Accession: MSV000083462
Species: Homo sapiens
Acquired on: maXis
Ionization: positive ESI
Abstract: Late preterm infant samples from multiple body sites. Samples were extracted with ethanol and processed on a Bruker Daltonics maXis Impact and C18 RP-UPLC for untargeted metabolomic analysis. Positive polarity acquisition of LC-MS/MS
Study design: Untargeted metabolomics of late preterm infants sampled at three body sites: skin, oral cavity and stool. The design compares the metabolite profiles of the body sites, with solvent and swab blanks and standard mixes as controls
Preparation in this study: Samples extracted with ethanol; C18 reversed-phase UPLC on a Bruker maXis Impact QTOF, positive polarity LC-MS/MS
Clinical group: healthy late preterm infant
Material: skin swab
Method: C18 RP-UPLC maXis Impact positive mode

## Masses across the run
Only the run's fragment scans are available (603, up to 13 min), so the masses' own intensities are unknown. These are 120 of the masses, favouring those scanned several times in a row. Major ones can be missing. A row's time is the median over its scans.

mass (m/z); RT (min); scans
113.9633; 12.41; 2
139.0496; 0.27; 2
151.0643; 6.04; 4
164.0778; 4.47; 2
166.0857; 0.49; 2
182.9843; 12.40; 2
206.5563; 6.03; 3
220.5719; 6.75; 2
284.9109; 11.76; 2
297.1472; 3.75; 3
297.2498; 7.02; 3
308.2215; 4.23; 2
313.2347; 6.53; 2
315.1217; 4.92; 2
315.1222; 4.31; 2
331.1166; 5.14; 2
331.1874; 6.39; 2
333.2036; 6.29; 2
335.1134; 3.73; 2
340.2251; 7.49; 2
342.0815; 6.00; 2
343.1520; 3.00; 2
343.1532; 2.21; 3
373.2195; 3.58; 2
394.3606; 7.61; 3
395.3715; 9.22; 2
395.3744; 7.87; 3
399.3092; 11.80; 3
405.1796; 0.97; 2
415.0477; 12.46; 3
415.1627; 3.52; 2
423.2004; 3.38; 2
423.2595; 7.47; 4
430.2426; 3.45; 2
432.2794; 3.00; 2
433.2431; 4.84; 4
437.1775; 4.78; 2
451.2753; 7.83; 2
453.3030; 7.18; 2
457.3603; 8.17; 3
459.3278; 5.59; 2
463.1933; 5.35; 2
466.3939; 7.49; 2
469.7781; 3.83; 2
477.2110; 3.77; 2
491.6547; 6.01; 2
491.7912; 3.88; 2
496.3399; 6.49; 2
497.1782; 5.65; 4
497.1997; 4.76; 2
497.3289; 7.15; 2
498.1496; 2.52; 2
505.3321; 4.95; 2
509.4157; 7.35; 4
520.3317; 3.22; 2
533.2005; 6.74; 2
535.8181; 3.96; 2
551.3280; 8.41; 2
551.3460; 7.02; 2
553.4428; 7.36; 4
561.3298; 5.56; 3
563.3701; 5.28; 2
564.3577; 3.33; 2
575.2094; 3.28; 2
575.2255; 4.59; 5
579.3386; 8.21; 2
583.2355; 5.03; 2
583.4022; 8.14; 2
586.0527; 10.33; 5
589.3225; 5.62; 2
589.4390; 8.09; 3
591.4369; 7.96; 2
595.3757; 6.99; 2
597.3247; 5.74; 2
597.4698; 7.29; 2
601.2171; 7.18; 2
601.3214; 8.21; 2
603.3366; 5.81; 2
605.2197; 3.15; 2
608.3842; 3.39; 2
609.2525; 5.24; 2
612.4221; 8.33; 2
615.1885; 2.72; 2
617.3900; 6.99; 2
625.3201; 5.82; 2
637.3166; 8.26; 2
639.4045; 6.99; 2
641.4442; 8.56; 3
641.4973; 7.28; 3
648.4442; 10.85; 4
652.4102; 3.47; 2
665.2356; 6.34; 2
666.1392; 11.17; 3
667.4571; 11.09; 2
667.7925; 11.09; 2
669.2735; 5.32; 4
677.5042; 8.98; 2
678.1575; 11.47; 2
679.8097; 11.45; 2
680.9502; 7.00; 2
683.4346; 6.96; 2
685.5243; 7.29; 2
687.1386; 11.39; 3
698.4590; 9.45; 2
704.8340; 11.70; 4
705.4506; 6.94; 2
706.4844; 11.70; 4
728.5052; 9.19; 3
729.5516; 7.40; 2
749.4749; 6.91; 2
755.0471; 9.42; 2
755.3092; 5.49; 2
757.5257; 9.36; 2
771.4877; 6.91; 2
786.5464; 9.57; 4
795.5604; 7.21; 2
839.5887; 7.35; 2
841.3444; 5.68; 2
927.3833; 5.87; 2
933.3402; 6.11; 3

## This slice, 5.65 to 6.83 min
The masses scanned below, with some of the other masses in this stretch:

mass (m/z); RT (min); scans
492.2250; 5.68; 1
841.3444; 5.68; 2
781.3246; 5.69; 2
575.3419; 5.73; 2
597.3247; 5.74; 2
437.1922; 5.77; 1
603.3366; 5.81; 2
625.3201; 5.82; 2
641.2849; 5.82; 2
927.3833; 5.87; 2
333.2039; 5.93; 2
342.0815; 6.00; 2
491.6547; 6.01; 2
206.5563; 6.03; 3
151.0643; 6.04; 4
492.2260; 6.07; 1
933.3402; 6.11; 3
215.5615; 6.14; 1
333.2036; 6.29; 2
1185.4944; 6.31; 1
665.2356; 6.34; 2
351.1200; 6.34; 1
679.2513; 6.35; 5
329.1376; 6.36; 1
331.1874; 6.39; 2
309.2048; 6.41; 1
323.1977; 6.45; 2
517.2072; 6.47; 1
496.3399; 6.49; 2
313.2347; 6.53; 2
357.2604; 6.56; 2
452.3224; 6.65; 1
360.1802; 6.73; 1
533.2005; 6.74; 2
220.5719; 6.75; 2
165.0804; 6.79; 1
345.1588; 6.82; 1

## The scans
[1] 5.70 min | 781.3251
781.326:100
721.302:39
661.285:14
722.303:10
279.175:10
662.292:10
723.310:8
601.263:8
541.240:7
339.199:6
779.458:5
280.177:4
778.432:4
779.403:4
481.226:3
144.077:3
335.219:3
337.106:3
Ion C36H54NaO17+, likely [M+Na]+ of C36H54O17; structure open. Confidence 0.85.
Peaks:
- 279.175: C20H23O+
- 339.199: C15H31O8+
- 721.302: C34H50NaO15+
- 723.310: C34H52NaO15+
- 781.326: C36H54NaO17+ precursor

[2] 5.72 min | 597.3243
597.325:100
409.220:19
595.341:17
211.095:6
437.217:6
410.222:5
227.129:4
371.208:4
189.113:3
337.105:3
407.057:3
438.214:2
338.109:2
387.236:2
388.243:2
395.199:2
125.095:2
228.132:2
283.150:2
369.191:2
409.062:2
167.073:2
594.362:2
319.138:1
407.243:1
Tentative composition C29H50NaO11+.
Peaks:
- 189.113: C9H17O4+
- 227.129: C12H19O4+
- 371.208: C19H31O7+
- 395.199: C19H32NaO7+
- 437.217: C21H34NaO8+
- 597.325: C29H50NaO11+ precursor

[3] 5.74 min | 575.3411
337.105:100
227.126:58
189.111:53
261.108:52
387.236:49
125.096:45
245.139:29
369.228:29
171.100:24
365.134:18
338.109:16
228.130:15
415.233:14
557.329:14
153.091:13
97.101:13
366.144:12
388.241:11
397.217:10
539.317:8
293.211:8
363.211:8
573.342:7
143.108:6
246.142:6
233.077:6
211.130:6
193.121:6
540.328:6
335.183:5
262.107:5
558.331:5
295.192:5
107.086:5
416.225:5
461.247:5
Tentative composition C29H51O11+. Confidence 0.72.
Peaks:
- 97.101: C7H13+
- 107.086: C8H11+
- 125.096: C8H13O+
- 153.091: C9H13O2+
- 171.100: C9H15O3+
- 189.111: C9H17O4+
- 193.121: C12H17O2+
- 211.130: C12H19O3+
- 227.126: C12H19O4+
- 245.139: C12H21O5+
- 261.108: C15H17O4+
- 293.211: C18H29O3+
- 295.192: C17H27O4+
- 369.228: C20H33O6+
- 387.236: C20H35O7+
- 397.217: C21H33O7+
- 415.233: C21H35O8+
- 461.247: C26H37O7+
- 539.317: C29H47O9+
- 557.329: C29H49O10+

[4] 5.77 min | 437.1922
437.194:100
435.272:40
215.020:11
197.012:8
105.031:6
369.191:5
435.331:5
Tentative composition C24H30NaO6+. A better scan would help confirm this.

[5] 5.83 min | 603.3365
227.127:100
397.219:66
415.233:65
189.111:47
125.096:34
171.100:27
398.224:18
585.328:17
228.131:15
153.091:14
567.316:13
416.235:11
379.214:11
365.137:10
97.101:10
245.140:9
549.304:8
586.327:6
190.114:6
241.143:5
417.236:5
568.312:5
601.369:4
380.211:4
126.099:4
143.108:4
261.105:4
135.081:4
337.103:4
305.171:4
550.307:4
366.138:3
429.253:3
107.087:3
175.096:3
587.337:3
Tentative composition C30H51O12+.
Peaks:
- 97.101: C7H13+
- 125.096: C8H13O+
- 153.091: C9H13O2+
- 171.100: C9H15O3+
- 189.111: C9H17O4+
- 227.127: C12H19O4+
- 241.143: C13H21O4+
- 245.140: C12H21O5+
- 379.214: C21H31O6+
- 397.219: C21H33O7+
- 415.233: C21H35O8+
- 549.304: C30H45O9+
- 567.316: C30H47O10+
- 585.328: C30H49O11+

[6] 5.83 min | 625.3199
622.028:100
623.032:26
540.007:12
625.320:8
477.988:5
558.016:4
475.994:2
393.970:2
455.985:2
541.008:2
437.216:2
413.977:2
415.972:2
Tentative composition C30H50NaO12+. A better scan would help confirm this. Some main peaks are unassigned, so the spectrum may be mixed.

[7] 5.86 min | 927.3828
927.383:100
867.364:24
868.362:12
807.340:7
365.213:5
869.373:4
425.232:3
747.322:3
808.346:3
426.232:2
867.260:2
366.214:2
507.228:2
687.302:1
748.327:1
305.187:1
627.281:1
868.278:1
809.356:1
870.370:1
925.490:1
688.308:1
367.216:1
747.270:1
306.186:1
Losses from the precursor: C2H4O2 to 867.364, C6H12O6 to 747.322.

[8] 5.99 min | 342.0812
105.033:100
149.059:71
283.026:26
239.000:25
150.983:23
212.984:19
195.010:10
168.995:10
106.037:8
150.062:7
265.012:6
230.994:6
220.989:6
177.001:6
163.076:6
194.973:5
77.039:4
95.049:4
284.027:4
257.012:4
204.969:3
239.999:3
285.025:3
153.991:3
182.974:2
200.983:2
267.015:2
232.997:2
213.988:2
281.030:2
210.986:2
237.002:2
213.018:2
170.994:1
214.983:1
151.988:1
Reads as calcium adduct ion (CaC17H19N2OCl+). Confidence 0.55.

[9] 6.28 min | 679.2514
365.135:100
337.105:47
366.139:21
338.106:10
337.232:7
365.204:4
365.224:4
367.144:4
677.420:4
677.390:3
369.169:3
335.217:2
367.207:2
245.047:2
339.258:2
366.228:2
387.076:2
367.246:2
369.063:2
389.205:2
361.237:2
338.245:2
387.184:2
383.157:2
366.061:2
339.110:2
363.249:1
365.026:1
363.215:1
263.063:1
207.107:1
Tentatively 2-(2-benzoyloxyethoxy)ethyl 4-methylbenzoate, Cc1ccc(C(=O)OCCOCCOC(=O)c2ccccc2)cc1 (C19H20O5, [2M+Na]+). This ion alone may not settle the call. Confidence 0.56.
Peaks:
- 365.204: C22H30NaO3+

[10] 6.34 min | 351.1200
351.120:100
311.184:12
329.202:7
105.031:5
Tentative composition C21H19O5+. A better scan would help confirm this.

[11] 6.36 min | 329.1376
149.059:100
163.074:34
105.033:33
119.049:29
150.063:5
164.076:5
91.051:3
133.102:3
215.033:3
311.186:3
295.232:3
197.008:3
Tentatively 2-(2-benzoyloxyethoxy)ethyl 4-methylbenzoate, Cc1ccc(C(=O)OCCOCCOC(=O)c2ccccc2)cc1 (C19H20O5, [M+H]+). Confidence 0.61. Class: Benzene and substituted derivatives.
Peaks:
- 105.033: C7H5O+
- 119.049: C8H7O+
- 149.059: C9H9O2+
- 163.074: C10H11O2+
Chance of each structure for C19H20O5 [M+H]+:
- 2-(2-benzoyloxyethoxy)ethyl 4-methylbenzoate, Cc1ccc(C(=O)OCCOCCOC(=O)c2ccccc2)cc1, p=0.61
- none of these, p=0.39

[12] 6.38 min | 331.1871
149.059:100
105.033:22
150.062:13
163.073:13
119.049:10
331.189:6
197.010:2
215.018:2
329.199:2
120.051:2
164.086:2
Tentatively 2-(2-heptoxyethoxy)ethyl benzoate, CCCCCCCOCCOCCOC(=O)c1ccccc1 (C18H28O4, [M+Na]+). A better scan would help confirm this. Confidence 0.53.
Peaks:
- 105.033: C7H5O+
- 119.049: C8H7O+
- 163.073: C8H12NaO2+
- 331.189: C18H28NaO4+ precursor
Chance of each structure for C18H28O4 [M+Na]+:
- 2-(2-heptoxyethoxy)ethyl benzoate, CCCCCCCOCCOCCOC(=O)c1ccccc1, p=0.53
- none of these, p=0.47

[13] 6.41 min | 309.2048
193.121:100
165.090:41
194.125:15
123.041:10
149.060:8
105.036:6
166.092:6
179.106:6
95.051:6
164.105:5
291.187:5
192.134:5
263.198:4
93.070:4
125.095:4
Appears at about the same time as scan 12, and together they fit one molecule, C18H28O4, as [M+Na]+ there and [M+H]+ here. The ion is then C18H29O4+.
Peaks:
- 93.070: C7H9+
- 125.095: C8H13O+
- 149.060: C9H9O2+
- 165.090: C10H13O2+
- 179.106: C11H15O2+
- 193.121: C12H17O2+
- 263.198: C17H27O2+

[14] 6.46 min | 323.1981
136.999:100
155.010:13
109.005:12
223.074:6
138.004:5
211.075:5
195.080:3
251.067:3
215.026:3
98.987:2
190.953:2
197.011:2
[M+H]+ of C15H31O5P, probably butyl 3-dibutoxyphosphorylpropanoate, CCCCOC(=O)CCP(=O)(OCCCC)OCCCC. Confidence 0.71. Class: Organic phosphonic acids and derivatives.
Peaks:
- 109.005: C2H6O3P+
- 136.999: C3H6O4P+
- 223.074: C8H16O5P+
Chance of each structure for C15H31O5P [M+H]+:
- butyl 3-dibutoxyphosphorylpropanoate, CCCCOC(=O)CCP(=O)(OCCCC)OCCCC, p=0.71
- none of these, p=0.29

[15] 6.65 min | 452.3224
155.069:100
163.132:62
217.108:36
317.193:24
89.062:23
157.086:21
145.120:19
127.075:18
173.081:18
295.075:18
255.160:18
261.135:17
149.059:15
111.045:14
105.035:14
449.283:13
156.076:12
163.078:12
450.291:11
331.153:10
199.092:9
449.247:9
Tentatively Bis[2-(2-butoxyethoxy)ethyl] hexandioate, CCCCOCCOCCOC(=O)CCCCC(=O)OCCOCCOCCCC (C22H42O8, [M+NH4]+). Confidence 0.66.
Peaks:
- 105.035: C7H5O+
- 111.045: C6H7O2+
- 127.075: C7H11O2+
- 145.120: C8H17O2+
- 149.059: C9H9O2+
- 155.069: C8H11O3+
- 157.086: C8H13O3+
- 163.132: C8H19O3+
- 173.081: C8H13O4+
- 217.108: C10H17O5+
Chance of each structure for C22H42O8 [M+NH4]+:
- Bis[2-(2-butoxyethoxy)ethyl] hexandioate, CCCCOCCOCCOC(=O)CCCCC(=O)OCCOCCOCCCC, p=0.66
- bis[2-[2-(2-methylpropoxy)ethoxy]ethyl] hexanedioate, CC(C)COCCOCCOC(=O)CCCCC(=O)OCCOCCOCC(C)C, p=0.05
- none of these, p=0.29

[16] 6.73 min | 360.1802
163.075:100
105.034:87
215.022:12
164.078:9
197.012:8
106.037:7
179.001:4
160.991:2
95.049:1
Tentatively Di(propylene glycol) dibenzoate, CC(COCC(C)OC(=O)c1ccccc1)OC(=O)c1ccccc1 (C20H22O5, [M+NH4]+). Confidence 0.62.
Peaks:
- 105.034: C7H5O+
- 163.075: C10H11O2+
Chance of each structure for C20H22O5 [M+NH4]+:
- Di(propylene glycol) dibenzoate, CC(COCC(C)OC(=O)c1ccccc1)OC(=O)c1ccccc1, p=0.62
- 2-(2-benzoyloxypropoxy)propyl benzoate, CC(COC(=O)c1ccccc1)OCC(C)OC(=O)c1ccccc1, p=0.14
- 2-(1-benzoyloxypropan-2-yloxy)propyl benzoate, CC(COC(=O)c1ccccc1)OC(C)COC(=O)c1ccccc1, p=0.06
- 3-(3-benzoyloxypropoxy)propyl benzoate, O=C(OCCCOCCCOC(=O)c1ccccc1)c1ccccc1, p=0.04
- none of these, p=0.14

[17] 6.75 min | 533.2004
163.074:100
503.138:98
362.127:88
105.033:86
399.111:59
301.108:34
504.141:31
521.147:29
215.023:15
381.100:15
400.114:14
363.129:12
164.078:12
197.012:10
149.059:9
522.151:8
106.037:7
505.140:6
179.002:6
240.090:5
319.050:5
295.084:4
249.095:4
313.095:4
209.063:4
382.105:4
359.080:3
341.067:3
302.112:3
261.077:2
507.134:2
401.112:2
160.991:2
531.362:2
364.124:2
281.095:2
Tentative composition C26H26FN8O4+. This spectrum alone may not be enough to confirm it. Confidence 0.64.
Chance of each structure for C26H25FN8O4 [M+H]+:
- C#CCN(Cc1cc2c(=O)[nH]c(C)nc2cc1C)c1ccc(C(=O)NC(CCc2nn[nH]n2)C(=O)O)c(F)c1, p=0.43
- none of these, p=0.57

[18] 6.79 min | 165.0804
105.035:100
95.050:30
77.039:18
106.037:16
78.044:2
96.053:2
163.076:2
Tentative composition C10H11O2+. What was isolated is the M+2 isotope of that ion.

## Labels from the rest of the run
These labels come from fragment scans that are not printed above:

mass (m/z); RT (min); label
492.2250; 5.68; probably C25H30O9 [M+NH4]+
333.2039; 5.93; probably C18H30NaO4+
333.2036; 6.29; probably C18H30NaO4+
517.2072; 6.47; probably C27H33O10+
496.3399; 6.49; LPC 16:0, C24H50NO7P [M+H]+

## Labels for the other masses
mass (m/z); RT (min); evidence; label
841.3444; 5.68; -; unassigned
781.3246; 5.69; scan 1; probably C36H54O17 [M+Na]+
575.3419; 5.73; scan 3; tentatively C29H51O11+
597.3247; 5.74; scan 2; tentatively C29H50NaO11+
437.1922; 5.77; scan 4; tentatively C24H30NaO6+
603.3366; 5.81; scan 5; tentatively C30H51O12+
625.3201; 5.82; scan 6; tentatively C30H50NaO12+ (the spectrum may be mixed)
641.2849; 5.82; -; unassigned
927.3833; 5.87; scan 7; unassigned
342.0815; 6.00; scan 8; probably a calcium adduct ion
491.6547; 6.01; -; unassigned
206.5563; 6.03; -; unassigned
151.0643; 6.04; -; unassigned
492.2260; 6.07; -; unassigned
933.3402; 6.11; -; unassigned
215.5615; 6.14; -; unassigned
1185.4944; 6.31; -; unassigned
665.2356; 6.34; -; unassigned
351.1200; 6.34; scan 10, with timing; tentatively C21H19O5+, though it may just be [M+Na]+ of the molecule that gives 329.1376 (tentatively 2-(2-benzoyloxyethoxy)ethyl 4-methylbenzoate), usually a lab contaminant
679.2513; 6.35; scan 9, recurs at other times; tentatively 2-(2-benzoyloxyethoxy)ethyl 4-methylbenzoate, C19H20O5 [2M+Na]+, usually a lab contaminant (perhaps background, or a peak's tail)
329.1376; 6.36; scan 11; tentatively 2-(2-benzoyloxyethoxy)ethyl 4-methylbenzoate, C19H20O5 [M+H]+, usually a lab contaminant
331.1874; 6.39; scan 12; tentatively 2-(2-heptoxyethoxy)ethyl benzoate, C18H28O4 [M+Na]+, usually a lab contaminant
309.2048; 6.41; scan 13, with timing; probably [M+H]+ of the molecule that gives 331.1874 (tentatively 2-(2-heptoxyethoxy)ethyl benzoate), usually a lab contaminant
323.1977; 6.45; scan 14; likely butyl 3-dibutoxyphosphorylpropanoate, C15H31O5P [M+H]+, usually a lab contaminant
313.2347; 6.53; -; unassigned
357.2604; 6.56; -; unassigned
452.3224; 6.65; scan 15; tentatively Bis[2-(2-butoxyethoxy)ethyl] hexandioate, C22H42O8 [M+NH4]+, usually a lab contaminant
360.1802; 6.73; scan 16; tentatively Di(propylene glycol) dibenzoate, C20H22O5 [M+NH4]+, usually a lab contaminant
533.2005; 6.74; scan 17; tentatively C26H26FN8O4+
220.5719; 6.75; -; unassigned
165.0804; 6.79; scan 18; perhaps an isotope peak of C10H11O2+
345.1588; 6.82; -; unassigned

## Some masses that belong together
- At 6.39 min, 2 masses probably come from one molecule, tentatively 2-(2-heptoxyethoxy)ethyl benzoate (C18H28O4), usually a lab contaminant: 331.1874 [M+Na]+ and 309.2048 [M+H]+.